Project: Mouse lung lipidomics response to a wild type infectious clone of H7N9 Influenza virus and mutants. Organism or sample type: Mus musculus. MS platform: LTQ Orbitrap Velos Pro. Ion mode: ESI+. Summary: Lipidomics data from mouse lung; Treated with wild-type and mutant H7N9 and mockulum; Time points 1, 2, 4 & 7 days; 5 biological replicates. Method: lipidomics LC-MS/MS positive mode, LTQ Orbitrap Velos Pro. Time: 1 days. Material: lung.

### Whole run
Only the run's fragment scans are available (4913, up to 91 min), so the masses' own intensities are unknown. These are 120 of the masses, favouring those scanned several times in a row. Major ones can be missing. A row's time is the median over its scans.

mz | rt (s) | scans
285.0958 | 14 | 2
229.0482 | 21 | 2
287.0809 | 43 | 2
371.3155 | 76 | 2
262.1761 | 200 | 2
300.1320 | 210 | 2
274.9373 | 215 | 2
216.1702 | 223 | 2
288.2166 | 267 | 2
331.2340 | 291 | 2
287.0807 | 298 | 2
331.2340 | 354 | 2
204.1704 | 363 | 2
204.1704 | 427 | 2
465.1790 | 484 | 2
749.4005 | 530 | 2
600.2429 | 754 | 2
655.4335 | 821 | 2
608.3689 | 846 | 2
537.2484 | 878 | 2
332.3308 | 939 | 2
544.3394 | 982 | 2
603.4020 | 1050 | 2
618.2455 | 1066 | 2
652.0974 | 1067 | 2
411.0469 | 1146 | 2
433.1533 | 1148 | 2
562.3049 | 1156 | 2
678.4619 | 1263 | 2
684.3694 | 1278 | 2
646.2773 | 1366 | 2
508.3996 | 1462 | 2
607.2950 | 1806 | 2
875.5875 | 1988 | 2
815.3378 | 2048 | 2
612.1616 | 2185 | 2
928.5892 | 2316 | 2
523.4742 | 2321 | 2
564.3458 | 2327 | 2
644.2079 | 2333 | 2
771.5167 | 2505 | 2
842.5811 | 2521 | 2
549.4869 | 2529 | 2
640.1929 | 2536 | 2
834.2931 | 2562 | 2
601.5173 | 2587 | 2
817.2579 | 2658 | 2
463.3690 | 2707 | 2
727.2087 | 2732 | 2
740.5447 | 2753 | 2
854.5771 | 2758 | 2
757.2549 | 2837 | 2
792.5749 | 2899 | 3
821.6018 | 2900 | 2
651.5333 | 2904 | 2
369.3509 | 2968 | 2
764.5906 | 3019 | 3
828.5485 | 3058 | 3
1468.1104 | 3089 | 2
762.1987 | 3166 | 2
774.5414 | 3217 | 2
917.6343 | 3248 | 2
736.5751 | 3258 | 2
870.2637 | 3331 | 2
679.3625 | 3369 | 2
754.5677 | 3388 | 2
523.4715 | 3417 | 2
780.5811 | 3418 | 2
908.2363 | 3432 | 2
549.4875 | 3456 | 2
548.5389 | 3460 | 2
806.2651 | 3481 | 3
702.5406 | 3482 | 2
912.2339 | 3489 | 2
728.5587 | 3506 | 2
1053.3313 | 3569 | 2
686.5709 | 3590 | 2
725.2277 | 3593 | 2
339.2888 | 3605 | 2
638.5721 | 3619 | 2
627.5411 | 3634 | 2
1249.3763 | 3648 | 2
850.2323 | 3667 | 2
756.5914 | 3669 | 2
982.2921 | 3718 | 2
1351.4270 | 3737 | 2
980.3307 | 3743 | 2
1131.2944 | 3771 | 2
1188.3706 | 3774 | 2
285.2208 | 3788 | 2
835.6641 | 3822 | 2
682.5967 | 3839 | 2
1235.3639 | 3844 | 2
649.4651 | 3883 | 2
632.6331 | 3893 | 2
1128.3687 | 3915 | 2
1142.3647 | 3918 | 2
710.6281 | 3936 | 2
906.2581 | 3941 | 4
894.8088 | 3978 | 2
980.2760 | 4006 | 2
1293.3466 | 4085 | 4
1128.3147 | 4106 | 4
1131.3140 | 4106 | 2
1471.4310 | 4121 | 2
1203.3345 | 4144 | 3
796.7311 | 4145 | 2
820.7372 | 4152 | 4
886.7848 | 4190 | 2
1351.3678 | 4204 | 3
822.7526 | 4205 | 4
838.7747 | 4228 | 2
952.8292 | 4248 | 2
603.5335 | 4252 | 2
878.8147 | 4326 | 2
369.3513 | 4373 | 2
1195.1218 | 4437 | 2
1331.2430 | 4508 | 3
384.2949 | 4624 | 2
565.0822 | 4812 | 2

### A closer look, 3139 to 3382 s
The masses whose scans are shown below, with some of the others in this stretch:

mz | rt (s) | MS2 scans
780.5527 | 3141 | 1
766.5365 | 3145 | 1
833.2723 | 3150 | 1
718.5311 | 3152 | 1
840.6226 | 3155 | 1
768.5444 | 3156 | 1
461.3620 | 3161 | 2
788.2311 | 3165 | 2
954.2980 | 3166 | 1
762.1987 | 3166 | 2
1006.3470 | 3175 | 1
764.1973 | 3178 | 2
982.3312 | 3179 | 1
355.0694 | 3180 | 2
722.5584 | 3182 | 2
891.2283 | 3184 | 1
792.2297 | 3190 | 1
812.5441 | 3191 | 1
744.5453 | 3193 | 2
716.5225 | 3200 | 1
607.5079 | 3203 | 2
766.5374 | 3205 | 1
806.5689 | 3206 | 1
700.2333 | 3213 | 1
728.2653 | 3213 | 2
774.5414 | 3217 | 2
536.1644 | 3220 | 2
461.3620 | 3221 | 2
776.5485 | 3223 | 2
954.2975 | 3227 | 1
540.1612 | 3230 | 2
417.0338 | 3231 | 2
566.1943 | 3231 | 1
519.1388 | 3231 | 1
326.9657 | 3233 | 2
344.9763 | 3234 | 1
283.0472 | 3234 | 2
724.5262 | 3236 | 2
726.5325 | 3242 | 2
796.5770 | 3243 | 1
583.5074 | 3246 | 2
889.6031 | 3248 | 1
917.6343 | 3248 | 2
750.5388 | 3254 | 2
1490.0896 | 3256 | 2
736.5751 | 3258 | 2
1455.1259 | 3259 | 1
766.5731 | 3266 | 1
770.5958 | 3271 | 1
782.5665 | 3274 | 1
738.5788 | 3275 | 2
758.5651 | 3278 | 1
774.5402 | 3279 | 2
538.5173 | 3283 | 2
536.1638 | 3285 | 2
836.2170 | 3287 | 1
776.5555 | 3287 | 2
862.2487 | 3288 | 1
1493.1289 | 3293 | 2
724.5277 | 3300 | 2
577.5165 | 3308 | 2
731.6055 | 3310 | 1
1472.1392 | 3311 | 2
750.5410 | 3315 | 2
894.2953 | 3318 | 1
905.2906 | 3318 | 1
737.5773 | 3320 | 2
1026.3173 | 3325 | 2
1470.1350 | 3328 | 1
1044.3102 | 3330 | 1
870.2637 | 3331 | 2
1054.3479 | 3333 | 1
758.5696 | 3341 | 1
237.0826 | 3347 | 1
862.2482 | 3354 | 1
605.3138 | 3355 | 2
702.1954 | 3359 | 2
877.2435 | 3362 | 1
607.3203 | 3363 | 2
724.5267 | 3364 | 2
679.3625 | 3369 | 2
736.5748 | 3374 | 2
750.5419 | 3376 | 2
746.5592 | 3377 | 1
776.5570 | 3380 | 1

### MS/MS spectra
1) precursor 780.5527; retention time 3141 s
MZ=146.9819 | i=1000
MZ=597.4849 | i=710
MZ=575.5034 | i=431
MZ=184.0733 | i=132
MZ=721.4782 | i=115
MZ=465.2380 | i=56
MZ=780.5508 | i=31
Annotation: Ion C42H80NNaO8P+, likely [M+Na]+ of C42H80NO8P; structure open. Confidence 0.83.
Peak assignments: 780.5508 C42H80NNaO8P+ precursor; 721.4782 C39H71NaO8P+ (loss of C3H9N); 465.2380 C23H39NaO6P+; 146.9819 C2H5NaO4P+

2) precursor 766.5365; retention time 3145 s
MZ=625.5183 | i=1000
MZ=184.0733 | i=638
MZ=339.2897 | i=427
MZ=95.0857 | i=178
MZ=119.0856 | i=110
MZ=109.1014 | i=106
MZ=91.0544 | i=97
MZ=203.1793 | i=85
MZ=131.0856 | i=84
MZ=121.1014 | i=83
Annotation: The ion is C43H77NO8P+. Confidence 1.00.
Peak assignments: 625.5183 C41H69O4+; 339.2897 C21H39O3+; 203.1793 C15H23+; 184.0733 C5H15NO4P+; 131.0856 C10H11+; 121.1014 C9H13+; 119.0856 C9H11+; 109.1014 C8H13+; 95.0857 C7H11+; 91.0544 C7H7+

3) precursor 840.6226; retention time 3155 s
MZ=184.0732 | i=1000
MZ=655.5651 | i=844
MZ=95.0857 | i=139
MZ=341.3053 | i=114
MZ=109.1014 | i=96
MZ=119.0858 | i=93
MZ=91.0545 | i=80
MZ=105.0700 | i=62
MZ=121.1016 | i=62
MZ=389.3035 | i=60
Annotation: Low-mass fragments fit 121.1016 C9H13+, 119.0858 C9H11+, 109.1014 C8H13+, 105.0700 C8H9+, 95.0857 C7H11+, 91.0545 C7H7+.

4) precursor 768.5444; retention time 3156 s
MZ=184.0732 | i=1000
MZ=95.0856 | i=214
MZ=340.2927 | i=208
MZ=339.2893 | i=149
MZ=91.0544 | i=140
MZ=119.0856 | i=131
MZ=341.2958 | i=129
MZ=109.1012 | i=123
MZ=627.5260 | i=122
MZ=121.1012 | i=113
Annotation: Precursor loses C2H8NO4P to 627.5260. Low-mass fragments fit 121.1012 C9H13+, 119.0856 C9H11+, 109.1012 C8H13+, 95.0856 C7H11+, 91.0544 C7H7+.

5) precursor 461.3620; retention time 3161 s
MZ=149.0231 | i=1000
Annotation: Best ion formula, uncertain: C29H49O4+. Confidence 0.72.
Structure candidates for C29H48O4 [M+H]+, most likely first: 21% 1-O-decyl 2-O-undecyl benzene-1,2-dicarboxylate, CCCCCCCCCCCOC(=O)c1ccccc1C(=O)OCCCCCCCCCC; 6% 1-O-decyl 2-O-(9-methyldecyl) benzene-1,2-dicarboxylate, CCCCCCCCCCOC(=O)c1ccccc1C(=O)OCCCCCCCCC(C)C; 5% 1-O-hexadecyl 2-O-(3-methylbutyl) benzene-1,2-dicarboxylate, CCCCCCCCCCCCCCCCOC(=O)c1ccccc1C(=O)OCCC(C)C; 4% 2-O-hexan-3-yl 1-O-pentadecyl benzene-1,2-dicarboxylate, CCCCCCCCCCCCCCCOC(=O)c1ccccc1C(=O)OC(CC)CCC; 4% 2-O-(8-methylnonyl) 1-O-undecyl benzene-1,2-dicarboxylate, CCCCCCCCCCCOC(=O)c1ccccc1C(=O)OCCCCCCCC(C)C; 60% none of these
Peak assignments: 149.0231 C8H5O3+

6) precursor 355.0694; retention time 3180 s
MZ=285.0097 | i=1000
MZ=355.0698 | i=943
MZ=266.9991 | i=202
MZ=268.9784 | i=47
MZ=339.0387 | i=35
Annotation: Likely siloxane background ion. Confidence 0.95.

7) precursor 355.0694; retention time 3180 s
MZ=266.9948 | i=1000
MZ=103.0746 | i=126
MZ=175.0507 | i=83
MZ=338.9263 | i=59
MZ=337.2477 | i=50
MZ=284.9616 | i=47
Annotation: Likely siloxane background ion. A better scan would help confirm this. Confidence 0.93.

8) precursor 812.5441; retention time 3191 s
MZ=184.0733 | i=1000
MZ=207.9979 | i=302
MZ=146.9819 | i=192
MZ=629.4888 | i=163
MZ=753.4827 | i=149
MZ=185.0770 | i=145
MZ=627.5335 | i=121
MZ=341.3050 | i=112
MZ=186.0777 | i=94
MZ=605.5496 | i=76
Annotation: Lipid PS 38:4 (C44H78NO10P, [M+H]+); chains and positions are not fixed. Confidence 0.94.
Peak assignments: 629.4888 C36H70O6P+; 627.5335 C41H71O4+; 605.5496 C39H73O4+; 341.3050 C21H41O3+; 184.0733 C5H15NO4P+

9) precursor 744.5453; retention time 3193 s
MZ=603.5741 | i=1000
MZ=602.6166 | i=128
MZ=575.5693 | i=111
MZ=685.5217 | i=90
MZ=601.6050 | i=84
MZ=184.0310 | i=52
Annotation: Best ion formula, uncertain: C41H77NO8P+. The selected precursor is its M+2 isotope peak. Confidence 0.54.

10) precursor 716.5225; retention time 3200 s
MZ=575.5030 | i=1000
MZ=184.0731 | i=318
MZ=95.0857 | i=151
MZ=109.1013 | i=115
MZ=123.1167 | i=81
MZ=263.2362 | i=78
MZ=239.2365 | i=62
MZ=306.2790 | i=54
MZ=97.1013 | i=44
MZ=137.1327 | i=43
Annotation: The ion is C39H75NO8P+. Confidence 1.00.
Peak assignments: 575.5030 C37H67O4+; 306.2790 C20H36NO+; 263.2362 C18H31O+; 239.2365 C16H31O+; 184.0731 C5H15NO4P+; 137.1327 C10H17+; 123.1167 C9H15+; 109.1013 C8H13+; 97.1013 C7H13+; 95.0857 C7H11+

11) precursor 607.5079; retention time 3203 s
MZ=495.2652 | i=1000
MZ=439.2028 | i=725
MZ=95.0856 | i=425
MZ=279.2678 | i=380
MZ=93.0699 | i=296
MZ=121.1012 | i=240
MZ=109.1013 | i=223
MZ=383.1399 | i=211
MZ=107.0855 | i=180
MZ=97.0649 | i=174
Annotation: Low-mass fragments fit 121.1012 C9H13+, 109.1013 C8H13+, 107.0855 C8H11+, 97.0649 C6H9O+, 95.0856 C7H11+, 93.0699 C7H9+.

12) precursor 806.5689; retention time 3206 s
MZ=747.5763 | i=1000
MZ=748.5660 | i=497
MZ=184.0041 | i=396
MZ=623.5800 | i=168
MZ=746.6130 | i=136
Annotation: Best ion formula, uncertain: C46H81NO8P+.

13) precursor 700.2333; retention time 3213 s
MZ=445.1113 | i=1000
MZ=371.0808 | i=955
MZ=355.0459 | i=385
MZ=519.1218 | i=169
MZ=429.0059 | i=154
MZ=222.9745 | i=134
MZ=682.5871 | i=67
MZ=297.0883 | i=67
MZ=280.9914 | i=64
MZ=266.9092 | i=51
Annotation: Ion C36H42BrF3N3O3+; neutral C36H41BrF3N3O3, RDBE 16; structure open.
Peak assignments: 297.0883 C19H12F3+; 280.9914 C11H10BrN2O2+; 222.9745 C10H8BrO+

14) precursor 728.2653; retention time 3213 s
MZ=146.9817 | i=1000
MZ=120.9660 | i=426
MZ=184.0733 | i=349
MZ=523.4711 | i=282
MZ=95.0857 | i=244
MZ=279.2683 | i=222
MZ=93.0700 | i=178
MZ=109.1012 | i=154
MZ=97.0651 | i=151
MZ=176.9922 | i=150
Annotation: Low-mass fragments fit 109.1012 C8H13+, 97.0651 C6H9O+, 95.0857 C7H11+, 93.0700 C7H9+.

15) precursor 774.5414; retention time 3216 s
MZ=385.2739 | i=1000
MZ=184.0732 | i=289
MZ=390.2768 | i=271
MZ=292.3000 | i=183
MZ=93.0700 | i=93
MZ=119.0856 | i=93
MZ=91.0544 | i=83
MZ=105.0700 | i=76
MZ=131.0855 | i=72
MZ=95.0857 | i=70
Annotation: [M+H]+ of PE O-40:8, C45H76NO7P; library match, given at the level the spectrum supports. Sum composition; the individual chains are not resolved.
Peak assignments: 390.2768 C20H41NO4P+; 385.2739 C25H37O3+; 292.3000 C20H38N+; 184.0732 C5H15NO4P+; 131.0855 C10H11+; 119.0856 C9H11+; 105.0700 C8H9+; 95.0857 C7H11+; 93.0700 C7H9+; 91.0544 C7H7+

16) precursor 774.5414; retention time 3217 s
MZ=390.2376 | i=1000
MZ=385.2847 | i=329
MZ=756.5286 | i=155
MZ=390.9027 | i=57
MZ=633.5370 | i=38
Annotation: The ion is C45H77NO7P+. A better scan would help confirm this.

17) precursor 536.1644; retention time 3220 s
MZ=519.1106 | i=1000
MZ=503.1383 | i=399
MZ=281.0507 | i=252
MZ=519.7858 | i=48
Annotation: Likely siloxane background ion. A better scan would help confirm this. Confidence 0.93.

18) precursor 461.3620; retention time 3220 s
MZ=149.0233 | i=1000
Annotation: Best ion formula, uncertain: C29H49O4+. Confidence 0.84.
Peak assignments: 149.0233 C8H5O3+

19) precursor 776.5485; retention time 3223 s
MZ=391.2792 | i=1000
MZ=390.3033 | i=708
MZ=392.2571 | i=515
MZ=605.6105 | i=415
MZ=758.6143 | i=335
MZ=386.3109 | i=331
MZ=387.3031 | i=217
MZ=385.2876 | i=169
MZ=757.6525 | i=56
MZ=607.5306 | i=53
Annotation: Best ion formula, uncertain: C45H77NO7P+. The selected precursor is its M+2 isotope peak. Confidence 0.80.

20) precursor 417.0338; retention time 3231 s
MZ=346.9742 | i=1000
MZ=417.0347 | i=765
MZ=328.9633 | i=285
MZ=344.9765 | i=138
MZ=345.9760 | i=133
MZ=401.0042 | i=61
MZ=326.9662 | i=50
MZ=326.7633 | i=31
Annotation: Likely inorganic or metal-containing ion. Confidence 0.80.

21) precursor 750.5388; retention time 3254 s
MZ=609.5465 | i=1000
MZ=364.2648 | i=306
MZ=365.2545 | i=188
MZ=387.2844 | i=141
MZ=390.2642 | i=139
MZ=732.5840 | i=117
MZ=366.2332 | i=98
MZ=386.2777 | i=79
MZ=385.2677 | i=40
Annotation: Best ion formula, uncertain: C43H77NO7P+. A better scan would help confirm this.

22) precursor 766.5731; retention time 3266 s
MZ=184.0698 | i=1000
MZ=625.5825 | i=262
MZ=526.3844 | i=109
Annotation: The ion is C44H81NO7P+.

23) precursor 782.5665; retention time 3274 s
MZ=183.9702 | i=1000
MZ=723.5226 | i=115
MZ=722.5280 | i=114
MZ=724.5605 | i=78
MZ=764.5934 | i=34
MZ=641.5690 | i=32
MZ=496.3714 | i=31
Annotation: Best ion formula, uncertain: C44H81NO8P+. Some main peaks are unassigned, so the spectrum may be mixed.

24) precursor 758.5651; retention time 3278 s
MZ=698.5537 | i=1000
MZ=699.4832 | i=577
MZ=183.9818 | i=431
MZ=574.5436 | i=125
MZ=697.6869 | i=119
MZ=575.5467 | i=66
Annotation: Best ion formula, uncertain: C42H81NO8P+. A better scan would help confirm this.

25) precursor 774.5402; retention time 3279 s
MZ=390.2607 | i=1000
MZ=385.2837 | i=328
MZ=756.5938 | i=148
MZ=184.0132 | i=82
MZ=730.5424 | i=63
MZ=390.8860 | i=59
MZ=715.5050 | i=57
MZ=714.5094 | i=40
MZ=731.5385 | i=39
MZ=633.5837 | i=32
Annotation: The ion is C45H77NO7P+. A better scan would help confirm this.

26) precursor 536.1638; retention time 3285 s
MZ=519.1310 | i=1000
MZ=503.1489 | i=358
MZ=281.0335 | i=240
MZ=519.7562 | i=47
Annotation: Likely siloxane background ion. A better scan would help confirm this. Confidence 0.93.

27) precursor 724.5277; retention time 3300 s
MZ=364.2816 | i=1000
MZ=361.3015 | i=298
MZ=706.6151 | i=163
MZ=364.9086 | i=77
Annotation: The ion is C41H75NO7P+. A better scan would help confirm this.

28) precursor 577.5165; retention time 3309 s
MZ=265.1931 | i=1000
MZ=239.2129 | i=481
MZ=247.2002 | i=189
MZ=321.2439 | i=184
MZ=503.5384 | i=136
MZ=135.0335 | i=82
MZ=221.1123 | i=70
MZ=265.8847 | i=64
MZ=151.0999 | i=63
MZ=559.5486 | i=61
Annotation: The ion is C37H69O4+. A better scan would help confirm this.

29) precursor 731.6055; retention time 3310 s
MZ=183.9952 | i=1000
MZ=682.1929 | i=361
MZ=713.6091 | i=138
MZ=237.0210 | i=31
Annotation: Best ion formula, uncertain: C41H84N2O6P+.

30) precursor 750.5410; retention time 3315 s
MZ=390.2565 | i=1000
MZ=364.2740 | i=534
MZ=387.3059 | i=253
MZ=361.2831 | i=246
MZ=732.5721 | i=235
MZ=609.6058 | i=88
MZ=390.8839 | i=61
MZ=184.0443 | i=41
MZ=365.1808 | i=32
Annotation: Best ion formula, uncertain: C43H77NO7P+. A better scan would help confirm this. Confidence 0.73.
Peak assignments: 387.3059 C29H39+

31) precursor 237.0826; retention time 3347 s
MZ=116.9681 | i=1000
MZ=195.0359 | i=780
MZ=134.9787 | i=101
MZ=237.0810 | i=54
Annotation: Likely inorganic or metal-containing ion. Confidence 0.93.

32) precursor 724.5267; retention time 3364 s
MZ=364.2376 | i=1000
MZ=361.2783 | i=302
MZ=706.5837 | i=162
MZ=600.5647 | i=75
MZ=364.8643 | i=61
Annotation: Best ion formula, uncertain: C41H75NO7P+. Confidence 0.83. Class: Glycerophospholipids.

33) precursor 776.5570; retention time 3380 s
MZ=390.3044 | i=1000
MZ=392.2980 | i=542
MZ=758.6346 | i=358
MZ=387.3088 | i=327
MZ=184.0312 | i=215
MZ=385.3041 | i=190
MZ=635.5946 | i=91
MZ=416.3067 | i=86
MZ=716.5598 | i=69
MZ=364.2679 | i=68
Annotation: Best ion formula, uncertain: C45H79NO7P+.

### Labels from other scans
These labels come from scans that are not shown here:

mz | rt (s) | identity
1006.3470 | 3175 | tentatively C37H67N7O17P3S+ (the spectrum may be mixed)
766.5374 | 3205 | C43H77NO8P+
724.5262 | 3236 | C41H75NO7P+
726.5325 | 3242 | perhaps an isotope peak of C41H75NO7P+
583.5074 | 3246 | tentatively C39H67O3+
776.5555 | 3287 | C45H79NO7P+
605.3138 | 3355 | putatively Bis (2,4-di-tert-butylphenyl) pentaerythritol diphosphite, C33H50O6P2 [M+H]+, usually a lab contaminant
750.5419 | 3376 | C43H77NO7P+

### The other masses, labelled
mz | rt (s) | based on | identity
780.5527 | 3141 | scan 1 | probably C42H80NO8P [M+Na]+
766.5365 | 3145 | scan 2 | C43H77NO8P+
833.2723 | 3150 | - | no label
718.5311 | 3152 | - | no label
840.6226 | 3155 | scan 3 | no label
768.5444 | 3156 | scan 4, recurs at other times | no label (perhaps background, or a peak's tail)
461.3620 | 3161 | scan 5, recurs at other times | tentatively C29H49O4+ (perhaps background, or a peak's tail)
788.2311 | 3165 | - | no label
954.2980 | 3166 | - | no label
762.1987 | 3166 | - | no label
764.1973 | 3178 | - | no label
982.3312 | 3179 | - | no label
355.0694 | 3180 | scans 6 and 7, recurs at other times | probably a siloxane background ion (perhaps background, or a peak's tail)
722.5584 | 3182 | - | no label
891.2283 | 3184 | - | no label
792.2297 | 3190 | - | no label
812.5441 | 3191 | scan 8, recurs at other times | PS 38:4, C44H78NO10P [M+H]+ (perhaps background, or a peak's tail)
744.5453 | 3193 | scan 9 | perhaps an isotope peak of C41H77NO8P+
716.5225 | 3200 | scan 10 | C39H75NO8P+
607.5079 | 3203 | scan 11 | no label
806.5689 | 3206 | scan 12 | tentatively C46H81NO8P+
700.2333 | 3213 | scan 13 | C36H42BrF3N3O3+
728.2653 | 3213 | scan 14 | no label
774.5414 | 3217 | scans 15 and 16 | putatively PE O-40:8, C45H76NO7P [M+H]+
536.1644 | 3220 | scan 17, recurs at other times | probably a siloxane background ion (perhaps background, or a peak's tail)
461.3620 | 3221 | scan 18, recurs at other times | tentatively C29H49O4+ (perhaps background, or a peak's tail)
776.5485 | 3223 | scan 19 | perhaps an isotope peak of C45H77NO7P+
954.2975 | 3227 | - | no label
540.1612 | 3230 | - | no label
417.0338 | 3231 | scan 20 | probably an inorganic or metal-containing ion
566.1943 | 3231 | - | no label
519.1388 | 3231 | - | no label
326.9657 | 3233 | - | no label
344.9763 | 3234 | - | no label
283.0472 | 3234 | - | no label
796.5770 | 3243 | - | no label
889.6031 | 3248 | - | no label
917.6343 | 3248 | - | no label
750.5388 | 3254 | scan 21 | tentatively C43H77NO7P+
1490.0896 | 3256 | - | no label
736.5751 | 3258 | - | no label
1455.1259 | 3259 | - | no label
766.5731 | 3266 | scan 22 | probably C44H81NO7P+
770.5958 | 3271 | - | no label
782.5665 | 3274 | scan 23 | tentatively C44H81NO8P+ (the spectrum may be mixed)
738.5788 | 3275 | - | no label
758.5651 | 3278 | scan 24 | tentatively C42H81NO8P+
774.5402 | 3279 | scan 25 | probably C45H77NO7P+
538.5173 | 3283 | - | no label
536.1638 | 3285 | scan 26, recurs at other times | probably a siloxane background ion (perhaps background, or a peak's tail)
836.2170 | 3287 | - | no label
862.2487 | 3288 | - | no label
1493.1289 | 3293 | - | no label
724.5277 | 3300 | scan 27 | probably C41H75NO7P+
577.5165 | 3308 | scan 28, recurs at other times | probably C37H69O4+ (perhaps background, or a peak's tail)
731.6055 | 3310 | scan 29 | tentatively C41H84N2O6P+
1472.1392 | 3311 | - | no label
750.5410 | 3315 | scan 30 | tentatively C43H77NO7P+
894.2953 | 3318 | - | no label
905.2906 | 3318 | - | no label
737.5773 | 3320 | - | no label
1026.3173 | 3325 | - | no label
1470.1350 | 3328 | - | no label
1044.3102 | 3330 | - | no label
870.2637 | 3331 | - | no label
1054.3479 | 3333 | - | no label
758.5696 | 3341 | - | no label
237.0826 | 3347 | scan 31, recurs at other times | probably an inorganic or metal-containing ion (perhaps background, or a peak's tail)
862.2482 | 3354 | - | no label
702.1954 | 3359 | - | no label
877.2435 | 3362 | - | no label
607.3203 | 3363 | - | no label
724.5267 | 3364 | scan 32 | tentatively C41H75NO7P+
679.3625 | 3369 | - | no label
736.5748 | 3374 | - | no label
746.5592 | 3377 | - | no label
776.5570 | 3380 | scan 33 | tentatively C45H79NO7P+